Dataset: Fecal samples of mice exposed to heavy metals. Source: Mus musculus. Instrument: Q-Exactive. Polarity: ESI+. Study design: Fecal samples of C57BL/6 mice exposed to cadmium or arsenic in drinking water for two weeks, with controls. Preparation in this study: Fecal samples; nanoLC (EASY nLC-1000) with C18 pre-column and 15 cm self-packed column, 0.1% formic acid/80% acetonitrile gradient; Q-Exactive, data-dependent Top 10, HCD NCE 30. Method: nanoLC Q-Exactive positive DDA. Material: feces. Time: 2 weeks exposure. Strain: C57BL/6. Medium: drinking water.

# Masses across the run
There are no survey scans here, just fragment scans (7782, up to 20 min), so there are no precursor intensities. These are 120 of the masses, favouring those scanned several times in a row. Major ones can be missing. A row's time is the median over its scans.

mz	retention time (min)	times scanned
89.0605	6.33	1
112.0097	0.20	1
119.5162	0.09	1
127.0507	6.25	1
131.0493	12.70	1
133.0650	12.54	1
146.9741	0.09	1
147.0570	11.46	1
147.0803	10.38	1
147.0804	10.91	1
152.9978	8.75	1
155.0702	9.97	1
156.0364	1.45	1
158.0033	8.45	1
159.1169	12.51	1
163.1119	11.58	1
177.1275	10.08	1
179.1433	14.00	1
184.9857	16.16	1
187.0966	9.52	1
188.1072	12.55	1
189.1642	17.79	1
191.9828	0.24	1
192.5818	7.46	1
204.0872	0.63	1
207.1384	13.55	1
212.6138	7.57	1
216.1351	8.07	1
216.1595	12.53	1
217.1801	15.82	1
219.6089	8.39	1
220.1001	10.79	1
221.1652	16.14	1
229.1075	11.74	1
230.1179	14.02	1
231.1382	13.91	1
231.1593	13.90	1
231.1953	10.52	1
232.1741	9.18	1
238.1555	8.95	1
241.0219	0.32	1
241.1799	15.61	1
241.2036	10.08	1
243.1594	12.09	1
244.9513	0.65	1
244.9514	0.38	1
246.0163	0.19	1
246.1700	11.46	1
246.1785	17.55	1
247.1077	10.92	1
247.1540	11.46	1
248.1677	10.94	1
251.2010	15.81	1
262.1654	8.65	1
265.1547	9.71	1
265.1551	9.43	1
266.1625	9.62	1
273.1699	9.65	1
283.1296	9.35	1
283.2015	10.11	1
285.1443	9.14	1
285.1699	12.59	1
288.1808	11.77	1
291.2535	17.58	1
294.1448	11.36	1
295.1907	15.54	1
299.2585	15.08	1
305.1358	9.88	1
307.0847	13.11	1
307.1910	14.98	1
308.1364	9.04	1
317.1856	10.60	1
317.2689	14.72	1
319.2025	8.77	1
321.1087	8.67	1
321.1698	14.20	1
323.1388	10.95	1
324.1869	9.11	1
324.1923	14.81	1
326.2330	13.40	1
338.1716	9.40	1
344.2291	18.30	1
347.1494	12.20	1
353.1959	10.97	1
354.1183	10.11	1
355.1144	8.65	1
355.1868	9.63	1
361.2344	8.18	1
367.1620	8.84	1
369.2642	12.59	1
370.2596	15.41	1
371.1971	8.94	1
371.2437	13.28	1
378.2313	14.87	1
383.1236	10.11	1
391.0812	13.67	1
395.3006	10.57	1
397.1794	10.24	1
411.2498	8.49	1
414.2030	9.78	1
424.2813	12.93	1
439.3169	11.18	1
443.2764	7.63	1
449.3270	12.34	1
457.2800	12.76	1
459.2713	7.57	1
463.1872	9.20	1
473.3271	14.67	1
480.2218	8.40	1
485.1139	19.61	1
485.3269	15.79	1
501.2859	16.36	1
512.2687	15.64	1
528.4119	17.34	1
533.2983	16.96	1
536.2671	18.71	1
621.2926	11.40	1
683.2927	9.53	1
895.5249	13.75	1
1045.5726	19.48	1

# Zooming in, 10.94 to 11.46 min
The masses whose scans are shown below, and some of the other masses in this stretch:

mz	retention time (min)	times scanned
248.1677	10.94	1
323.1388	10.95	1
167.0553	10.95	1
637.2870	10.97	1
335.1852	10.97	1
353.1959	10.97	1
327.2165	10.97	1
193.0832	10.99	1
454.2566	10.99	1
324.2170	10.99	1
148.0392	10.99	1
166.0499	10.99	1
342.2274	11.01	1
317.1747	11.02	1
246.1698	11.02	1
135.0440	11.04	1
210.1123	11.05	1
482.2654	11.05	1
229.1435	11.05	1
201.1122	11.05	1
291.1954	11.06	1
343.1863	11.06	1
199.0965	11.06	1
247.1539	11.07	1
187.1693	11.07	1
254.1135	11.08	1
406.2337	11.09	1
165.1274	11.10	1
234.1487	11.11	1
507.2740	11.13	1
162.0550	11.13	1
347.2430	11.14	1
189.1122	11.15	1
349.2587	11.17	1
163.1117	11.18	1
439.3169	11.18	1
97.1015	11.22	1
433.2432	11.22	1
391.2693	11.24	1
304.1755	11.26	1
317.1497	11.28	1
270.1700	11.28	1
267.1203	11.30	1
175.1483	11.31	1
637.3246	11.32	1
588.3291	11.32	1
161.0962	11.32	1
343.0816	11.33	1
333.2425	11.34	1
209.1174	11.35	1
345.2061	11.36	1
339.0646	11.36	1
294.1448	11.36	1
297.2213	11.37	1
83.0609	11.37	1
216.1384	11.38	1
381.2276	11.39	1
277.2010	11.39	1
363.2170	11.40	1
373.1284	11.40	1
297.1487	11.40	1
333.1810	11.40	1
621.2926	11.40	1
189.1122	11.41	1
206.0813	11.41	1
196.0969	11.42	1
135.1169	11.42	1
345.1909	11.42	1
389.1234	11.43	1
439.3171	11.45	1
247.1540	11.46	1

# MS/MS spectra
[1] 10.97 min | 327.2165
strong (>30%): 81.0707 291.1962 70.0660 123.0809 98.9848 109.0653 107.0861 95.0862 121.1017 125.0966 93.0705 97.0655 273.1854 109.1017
Neutral losses: 2 H2O to 291.1962, 3 H2O to 273.1854. Low-mass fragments fit 125.0966 C8H13O+, 123.0809 C8H11O+, 121.1017 C9H13+, 109.1017 C8H13+, 109.0653 C7H9O+, 107.0861 C8H11+, 97.0655 C6H9O+, 95.0862 C7H11+, 93.0705 C7H9+, 81.0707 C6H9+, 70.0660 C4H8N+. Formula: undetermined. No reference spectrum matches.

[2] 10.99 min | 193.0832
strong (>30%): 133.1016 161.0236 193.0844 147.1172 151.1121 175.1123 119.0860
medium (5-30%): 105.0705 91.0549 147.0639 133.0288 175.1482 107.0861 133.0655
Ion formula C9H14NaO3+; adduct and structure open. This ion alone may not settle the call. Much of the strong signal is not assigned to this ion.

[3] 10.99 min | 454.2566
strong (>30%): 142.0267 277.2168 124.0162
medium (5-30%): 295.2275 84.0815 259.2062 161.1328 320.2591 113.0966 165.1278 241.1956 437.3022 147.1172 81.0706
Low-mass fragments fit 161.1328 C12H17+, 147.1172 C11H15+, 113.0966 C7H13O+, 84.0815 C5H10N+, 81.0706 C6H9+. Formula: undetermined. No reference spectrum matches.

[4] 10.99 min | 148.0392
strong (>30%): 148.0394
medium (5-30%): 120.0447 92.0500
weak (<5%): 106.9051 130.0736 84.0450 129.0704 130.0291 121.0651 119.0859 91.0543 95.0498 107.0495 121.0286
C8H6NO2+; most likely C8H5NO2 as [M+H]+. No structure assigned.

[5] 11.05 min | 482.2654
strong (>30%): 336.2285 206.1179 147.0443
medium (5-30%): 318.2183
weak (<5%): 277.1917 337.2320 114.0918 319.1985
C27H36N3O5+; most likely C27H35N3O5 as [M+H]+. No structure assigned. Estimated probability 0.86. Class: Cinnamic acids and derivatives.
Peaks: 147.0443 C9H7O2+ | 206.1179 C12H16NO2+ | 318.2183 C18H28N3O2+ | 336.2285 C18H30N3O3+
Ranked candidates for C27H35N3O5 [M+H]+: CC(=O)NCCCCN(CCCNC(=O)CCc1ccc(O)cc1)C(=O)C=Cc1ccc(O)cc1 (in silico) (16%) | other (84%)

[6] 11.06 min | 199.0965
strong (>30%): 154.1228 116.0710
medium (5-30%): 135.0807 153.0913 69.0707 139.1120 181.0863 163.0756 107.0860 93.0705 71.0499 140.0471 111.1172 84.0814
Neutral losses: H2O to 181.0863, 2 H2O to 163.0756, CH2O2 to 153.0913, CH2O2 + H2O to 135.0807. Low-mass fragments fit 111.1172 C8H15+, 107.0860 C8H11+, 93.0705 C7H9+, 71.0499 C4H7O+, 69.0707 C5H9+. Formula: undetermined. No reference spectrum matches.

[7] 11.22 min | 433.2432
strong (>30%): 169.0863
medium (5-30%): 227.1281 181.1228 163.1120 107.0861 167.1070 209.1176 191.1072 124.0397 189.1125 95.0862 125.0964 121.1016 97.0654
C21H37O9+; most likely C21H36O9 as [M+H]+. No structure assigned. Estimated probability 0.78.
Peaks: 95.0862 C7H11+ | 97.0654 C6H9O+ | 107.0861 C8H11+ | 121.1016 C9H13+ | 125.0964 C8H13O+ | 163.1120 C11H15O+ | 167.1070 C10H15O2+ | 169.0863 C9H13O3+ | 181.1228 C11H17O2+ | 189.1125 C9H17O4+ | 191.1072 C12H15O2+ | 209.1176 C12H17O3+ | 227.1281 C12H19O4+

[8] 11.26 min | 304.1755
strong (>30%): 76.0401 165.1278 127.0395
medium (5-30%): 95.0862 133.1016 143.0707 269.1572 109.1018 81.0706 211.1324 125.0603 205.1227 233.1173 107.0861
C14H26NO6+; most likely C14H25NO6 as [M+H]+. No structure assigned. Estimated probability 0.78.
Peaks: 76.0401 C2H6NO2+ | 81.0706 C6H9+ | 95.0862 C7H11+ | 107.0861 C8H11+ | 109.1018 C8H13+ | 125.0603 C7H9O2+ | 127.0395 C6H7O3+ | 133.1016 C10H13+ | 143.0707 C7H11O3+ | 165.1278 C11H17O+ | 205.1227 C13H17O2+ | 233.1173 C14H17O3+

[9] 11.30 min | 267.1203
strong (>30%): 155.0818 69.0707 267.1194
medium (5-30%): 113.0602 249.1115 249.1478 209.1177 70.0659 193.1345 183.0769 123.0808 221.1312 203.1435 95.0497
Neutral losses: H2O to 249.1115. Low-mass fragments fit 123.0808 C8H11O+, 113.0602 C6H9O2+, 95.0497 C6H7O+, 70.0659 C4H8N+, 69.0707 C5H9+. Formula: undetermined. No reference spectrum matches.

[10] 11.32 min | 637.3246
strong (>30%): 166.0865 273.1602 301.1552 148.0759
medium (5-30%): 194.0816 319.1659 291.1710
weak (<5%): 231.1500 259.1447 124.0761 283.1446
Ion formula probably C34H45N4O8+. Estimated probability 0.51.
Peaks: 148.0759 C9H10NO+ | 166.0865 C9H12NO2+ | 194.0816 C10H12NO3+ | 273.1602 C16H21N2O2+ | 291.1710 C16H23N2O3+ | 301.1552 C17H21N2O3+ | 319.1659 C17H23N2O4+

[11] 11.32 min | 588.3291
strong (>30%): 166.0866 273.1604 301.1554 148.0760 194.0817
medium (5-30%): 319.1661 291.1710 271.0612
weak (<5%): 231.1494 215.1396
C31H46N3O8+; most likely C31H45N3O8 as [M+H]+. No structure assigned. Estimated probability 0.73.
Peaks: 148.0760 C9H10NO+ | 166.0866 C9H12NO2+ | 194.0817 C10H12NO3+ | 271.0612 C15H11O5+ | 273.1604 C16H21N2O2+ | 291.1710 C16H23N2O3+ | 301.1554 C17H21N2O3+ | 319.1661 C17H23N2O4+

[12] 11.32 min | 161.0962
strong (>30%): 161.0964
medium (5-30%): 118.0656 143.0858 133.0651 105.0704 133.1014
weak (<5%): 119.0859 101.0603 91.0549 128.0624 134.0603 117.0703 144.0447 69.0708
Ion formula probably C11H13O+. Estimated probability 0.81.
Peaks: 69.0708 C5H9+ | 91.0549 C7H7+ | 105.0704 C8H9+ | 117.0703 C9H9+ | 119.0859 C9H11+ | 128.0624 C10H8+• | 133.0651 C9H9O+ | 133.1014 C10H13+ | 143.0858 C11H11+ | 161.0964 precursor

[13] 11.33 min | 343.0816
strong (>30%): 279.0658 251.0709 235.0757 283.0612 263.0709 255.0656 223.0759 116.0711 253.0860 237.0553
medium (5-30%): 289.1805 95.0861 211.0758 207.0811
Neutral losses: C2H4O2 to 283.0612, CH2O2 + H2O to 279.0658. Low-mass fragments fit 116.0711 C5H10NO2+, 95.0861 C7H11+. Formula: undetermined. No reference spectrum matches.

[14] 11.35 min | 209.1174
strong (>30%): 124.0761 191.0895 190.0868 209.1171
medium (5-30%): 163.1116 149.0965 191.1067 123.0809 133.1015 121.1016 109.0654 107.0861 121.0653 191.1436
Ion formula C12H17O3+; adduct and structure open. A better scan would help confirm this. Estimated probability 0.98.
Peaks: 107.0861 C8H11+ | 109.0654 C7H9O+ | 121.0653 C8H9O+ | 121.1016 C9H13+ | 123.0809 C8H11O+ | 133.1015 C10H13+ | 149.0965 C10H13O+ | 163.1116 C11H15O+ | 191.1067 C12H15O2+ | 209.1171 precursor

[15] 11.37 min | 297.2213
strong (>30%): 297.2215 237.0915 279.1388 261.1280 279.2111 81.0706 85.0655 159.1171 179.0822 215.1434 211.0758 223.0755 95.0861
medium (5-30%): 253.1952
Ion formula probably C21H29O+. Estimated probability 0.86.
Peaks: 81.0706 C6H9+ | 85.0655 C5H9O+ | 95.0861 C7H11+ | 159.1171 C12H15+ | 215.1434 C15H19O+ | 253.1952 C19H25+ | 279.2111 C21H27+ | 297.2215 precursor
Ranked candidates for C21H30O2 [M+H-H2O]+: progesterone, CC(=O)C1CCC2C3CCC4=CC(=O)CCC4(C)C3CCC12C (9%) | CC(=O)C1CCC2C(C=CC3=C(C)CCC(O)C3)=CCCC12C (5%) | other (86%)

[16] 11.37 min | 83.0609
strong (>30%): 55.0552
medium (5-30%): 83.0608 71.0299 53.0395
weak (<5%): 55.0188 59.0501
C4H7N2+; most likely C4H6N2 as [M+H]+. No structure assigned.

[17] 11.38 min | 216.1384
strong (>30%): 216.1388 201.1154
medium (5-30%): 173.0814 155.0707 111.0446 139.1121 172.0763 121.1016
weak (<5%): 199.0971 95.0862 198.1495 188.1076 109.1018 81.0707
Ion formula probably C14H18NO+. The call may need more than this one scan. Estimated probability 0.78.
Peaks: 81.0707 C6H9+ | 95.0862 C7H11+ | 109.1018 C8H13+ | 121.1016 C9H13+ | 139.1121 C9H15O+ | 172.0763 C11H10NO+ | 188.1076 C12H14NO+ | 201.1154 C13H15NO+• | 216.1388 precursor

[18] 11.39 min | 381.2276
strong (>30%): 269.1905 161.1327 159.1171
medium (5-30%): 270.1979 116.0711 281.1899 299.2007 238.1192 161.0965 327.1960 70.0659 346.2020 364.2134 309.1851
Neutral losses: 3 H2O to 327.1960. Low-mass fragments fit 161.1327 C12H17+, 159.1171 C12H15+, 116.0711 C5H10NO2+, 70.0659 C4H8N+. Formula: undetermined. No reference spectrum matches.

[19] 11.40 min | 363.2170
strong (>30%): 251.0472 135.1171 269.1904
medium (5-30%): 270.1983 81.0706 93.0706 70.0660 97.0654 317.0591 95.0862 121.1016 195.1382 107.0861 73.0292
Low-mass fragments fit 135.1171 C10H15+, 121.1016 C9H13+, 107.0861 C8H11+, 97.0654 C6H9O+, 95.0862 C7H11+, 93.0706 C7H9+, 81.0706 C6H9+, 73.0292 C3H5O2+, 70.0660 C4H8N+. Formula: undetermined. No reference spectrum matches.

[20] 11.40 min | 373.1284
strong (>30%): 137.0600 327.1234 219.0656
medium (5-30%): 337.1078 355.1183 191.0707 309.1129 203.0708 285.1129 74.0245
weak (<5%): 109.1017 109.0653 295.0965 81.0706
Ion formula C20H21O7+; adduct and structure open. Estimated probability 1.00.
Peaks: 81.0706 C6H9+ | 109.0653 C7H9O+ | 109.1017 C8H13+ | 137.0600 C8H9O2+ | 191.0707 C11H11O3+ | 203.0708 C12H11O3+ | 219.0656 C12H11O4+ | 285.1129 C17H17O4+ | 295.0965 C18H15O4+ | 309.1129 C19H17O4+ | 327.1234 C19H19O5+ | 337.1078 C20H17O5+ | 355.1183 C20H19O6+

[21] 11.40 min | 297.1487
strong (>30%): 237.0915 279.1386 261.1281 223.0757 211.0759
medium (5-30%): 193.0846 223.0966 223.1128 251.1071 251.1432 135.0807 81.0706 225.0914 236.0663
Ion formula C19H21O3+; adduct and structure open. Estimated probability 0.99.
Peaks: 81.0706 C6H9+ | 135.0807 C9H11O+ | 211.0759 C14H11O2+ | 223.0757 C15H11O2+ | 223.1128 C16H15O+ | 225.0914 C15H13O2+ | 237.0915 C16H13O2+ | 251.1071 C17H15O2+ | 251.1432 C18H19O+ | 261.1281 C19H17O+ | 279.1386 C19H19O2+

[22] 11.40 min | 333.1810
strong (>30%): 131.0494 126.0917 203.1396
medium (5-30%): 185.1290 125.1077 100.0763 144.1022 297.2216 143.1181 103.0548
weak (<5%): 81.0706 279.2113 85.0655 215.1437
C18H25N2O4+; most likely C18H24N2O4 as [M+H]+. No structure assigned. Estimated probability 0.93. Class: Cinnamic acids and derivatives.
Peaks: 100.0763 C5H10NO+ | 103.0548 C8H7+ | 125.1077 C7H13N2+ | 126.0917 C7H12NO+ | 131.0494 C9H7O+ | 143.1181 C7H15N2O+ | 144.1022 C7H14NO2+ | 185.1290 C9H17N2O2+ | 203.1396 C9H19N2O3+

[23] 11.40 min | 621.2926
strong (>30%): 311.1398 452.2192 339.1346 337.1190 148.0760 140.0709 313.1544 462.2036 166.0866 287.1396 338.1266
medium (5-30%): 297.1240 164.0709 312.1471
C33H41N4O8+; most likely C33H40N4O8 as [M+H]+. No structure assigned. Estimated probability 0.97. Class: Tetrapyrroles and derivatives.
Peaks: 140.0709 C7H10NO2+ | 148.0760 C9H10NO+ | 164.0709 C9H10NO2+ | 166.0866 C9H12NO2+ | 287.1396 C16H19N2O3+ | 297.1240 C17H17N2O3+ | 311.1398 C18H19N2O3+ | 312.1471 C18H20N2O3+• | 313.1544 C15H23NO6+• | 337.1190 C19H17N2O4+ | 338.1266 C19H18N2O4+• | 339.1346 C19H19N2O4+ | 452.2192 C25H30N3O5+ | 462.2036 C26H28N3O5+

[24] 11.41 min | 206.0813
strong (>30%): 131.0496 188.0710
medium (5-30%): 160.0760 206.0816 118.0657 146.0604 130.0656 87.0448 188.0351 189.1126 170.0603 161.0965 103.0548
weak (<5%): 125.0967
Ion formula C11H12NO3+; adduct and structure open. Estimated probability 1.00.
Peaks: 87.0448 C4H7O2+ | 103.0548 C8H7+ | 118.0657 C8H8N+ | 130.0656 C9H8N+ | 131.0496 C9H7O+ | 146.0604 C9H8NO+ | 160.0760 C10H10NO+ | 170.0603 C11H8NO+ | 188.0710 C11H10NO2+ | 206.0816 precursor

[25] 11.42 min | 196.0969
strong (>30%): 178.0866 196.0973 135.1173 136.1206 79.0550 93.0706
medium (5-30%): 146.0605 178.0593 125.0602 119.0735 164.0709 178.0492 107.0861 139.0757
C10H14NO3+; most likely C10H13NO3 as [M+H]+. No structure assigned. Estimated probability 0.90.
Peaks: 79.0550 C6H7+ | 93.0706 C7H9+ | 107.0861 C8H11+ | 119.0735 C8H9N+• | 125.0602 C7H9O2+ | 139.0757 C8H11O2+ | 146.0605 C9H8NO+ | 164.0709 C9H10NO2+ | 178.0866 C10H12NO2+ | 196.0973 precursor
Ranked candidates for C10H13NO3 [M+H]+: methyl 4-(2-hydroxyethylamino)benzoate, COC(=O)c1ccc(NCCO)cc1 (14%) | other (86%)

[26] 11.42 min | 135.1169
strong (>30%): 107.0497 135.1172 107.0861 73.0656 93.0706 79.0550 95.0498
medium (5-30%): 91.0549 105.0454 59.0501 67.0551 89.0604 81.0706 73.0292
Ion formula C10H15+; adduct and structure open.

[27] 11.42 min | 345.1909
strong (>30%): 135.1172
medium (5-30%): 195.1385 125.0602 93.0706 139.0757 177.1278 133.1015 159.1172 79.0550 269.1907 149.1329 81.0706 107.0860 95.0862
C17H29O7+; most likely C17H28O7 as [M+H]+. No structure assigned. Estimated probability 0.97.
Peaks: 79.0550 C6H7+ | 81.0706 C6H9+ | 93.0706 C7H9+ | 95.0862 C7H11+ | 107.0860 C8H11+ | 125.0602 C7H9O2+ | 133.1015 C10H13+ | 135.1172 C10H15+ | 139.0757 C8H11O2+ | 149.1329 C11H17+ | 159.1172 C12H15+ | 177.1278 C12H17O+ | 195.1385 C12H19O2+
Ranked candidates for C17H28O7 [M+H]+: CCC=CCC1C(CC(=O)O)CCC1OC1OCC(O)C(O)C1O (in silico) (13%) | other (87%)

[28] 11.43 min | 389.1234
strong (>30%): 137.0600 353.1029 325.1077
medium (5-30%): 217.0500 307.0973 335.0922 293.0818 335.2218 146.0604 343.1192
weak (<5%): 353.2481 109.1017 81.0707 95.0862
Ion formula C20H21O8+; adduct and structure open. Estimated probability 0.98.
Peaks: 81.0707 C6H9+ | 109.1017 C8H13+ | 137.0600 C8H9O2+ | 217.0500 C12H9O4+ | 293.0818 C18H13O4+ | 307.0973 C19H15O4+ | 325.1077 C19H17O5+ | 335.0922 C20H15O5+ | 343.1192 C19H19O6+ | 353.1029 C20H17O6+

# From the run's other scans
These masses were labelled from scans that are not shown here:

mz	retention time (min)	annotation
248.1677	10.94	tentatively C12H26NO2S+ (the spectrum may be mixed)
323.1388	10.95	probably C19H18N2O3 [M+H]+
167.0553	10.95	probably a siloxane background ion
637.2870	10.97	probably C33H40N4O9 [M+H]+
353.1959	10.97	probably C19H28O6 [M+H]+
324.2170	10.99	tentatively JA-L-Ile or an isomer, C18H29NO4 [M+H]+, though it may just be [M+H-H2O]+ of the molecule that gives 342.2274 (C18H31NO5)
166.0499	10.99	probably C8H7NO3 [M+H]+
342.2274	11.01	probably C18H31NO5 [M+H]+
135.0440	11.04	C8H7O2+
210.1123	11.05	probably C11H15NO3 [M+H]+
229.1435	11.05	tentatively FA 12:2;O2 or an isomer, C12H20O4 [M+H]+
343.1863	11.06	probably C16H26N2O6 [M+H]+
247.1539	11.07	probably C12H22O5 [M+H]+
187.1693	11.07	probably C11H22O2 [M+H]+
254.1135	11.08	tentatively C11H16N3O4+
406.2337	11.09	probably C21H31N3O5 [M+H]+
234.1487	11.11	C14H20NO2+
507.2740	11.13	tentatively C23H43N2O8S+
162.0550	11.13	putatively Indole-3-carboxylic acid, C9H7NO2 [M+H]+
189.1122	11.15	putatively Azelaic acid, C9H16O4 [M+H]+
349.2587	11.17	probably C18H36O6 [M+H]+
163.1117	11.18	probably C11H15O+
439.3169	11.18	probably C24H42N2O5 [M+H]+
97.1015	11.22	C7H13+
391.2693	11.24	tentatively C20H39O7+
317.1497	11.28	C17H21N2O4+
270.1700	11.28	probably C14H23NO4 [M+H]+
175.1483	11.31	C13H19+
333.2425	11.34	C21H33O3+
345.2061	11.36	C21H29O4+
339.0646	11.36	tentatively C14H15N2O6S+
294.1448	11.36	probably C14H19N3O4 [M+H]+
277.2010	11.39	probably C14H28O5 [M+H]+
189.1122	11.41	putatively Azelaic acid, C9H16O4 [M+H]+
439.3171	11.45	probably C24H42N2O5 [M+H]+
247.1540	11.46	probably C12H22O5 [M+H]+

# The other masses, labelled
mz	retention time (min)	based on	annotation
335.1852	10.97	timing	probably [M+H-H2O]+ of the molecule that gives 353.1959 (C19H28O6)
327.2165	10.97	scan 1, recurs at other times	unknown (perhaps background, or a peak's tail)
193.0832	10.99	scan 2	probably C9H14NaO3+ (the spectrum may be mixed)
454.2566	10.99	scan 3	unknown
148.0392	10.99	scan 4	probably C8H5NO2 [M+H]+
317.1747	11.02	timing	probably [M+H-2H2O]+ of the molecule that gives 353.1959 (C19H28O6)
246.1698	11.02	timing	probably [M+NH4]+ of the molecule that gives 229.1435 (tentatively FA 12:2;O2 or an isomer)
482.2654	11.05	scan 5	probably C27H35N3O5 [M+H]+
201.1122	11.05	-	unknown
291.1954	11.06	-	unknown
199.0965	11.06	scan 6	unknown
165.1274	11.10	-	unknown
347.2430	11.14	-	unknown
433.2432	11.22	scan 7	probably C21H36O9 [M+H]+
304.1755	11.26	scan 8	probably C14H25NO6 [M+H]+
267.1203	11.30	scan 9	unknown
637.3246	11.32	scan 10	tentatively C34H45N4O8+
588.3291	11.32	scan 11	probably C31H45N3O8 [M+H]+
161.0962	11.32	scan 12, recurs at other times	tentatively C11H13O+ (perhaps background, or a peak's tail)
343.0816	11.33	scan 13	unknown
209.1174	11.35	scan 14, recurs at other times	probably C12H17O3+ (perhaps background, or a peak's tail)
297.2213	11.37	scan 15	tentatively C21H29O+
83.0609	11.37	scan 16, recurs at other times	probably C4H6N2 [M+H]+ (perhaps background, or a peak's tail)
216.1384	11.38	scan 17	tentatively C14H18NO+
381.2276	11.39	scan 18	unknown
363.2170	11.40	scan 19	unknown
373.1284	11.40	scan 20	C20H21O7+
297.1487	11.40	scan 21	C19H21O3+
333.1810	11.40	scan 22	probably C18H24N2O4 [M+H]+
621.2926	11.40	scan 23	probably C33H40N4O8 [M+H]+
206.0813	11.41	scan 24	C11H12NO3+
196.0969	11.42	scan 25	probably C10H13NO3 [M+H]+
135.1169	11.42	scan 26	probably C10H15+
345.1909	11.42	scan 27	probably C17H28O7 [M+H]+
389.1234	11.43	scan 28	C20H21O8+

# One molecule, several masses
- At 10.97 min, 3 masses probably come from one molecule, C19H28O6: 353.1959 [M+H]+, 335.1852 [M+H-H2O]+ and 317.1747 [M+H-2H2O]+.
- At 11.05 min, 2 masses probably come from one molecule, tentatively FA 12:2;O2 or an isomer (C12H20O4): 229.1435 [M+H]+ and 246.1698 [M+NH4]+.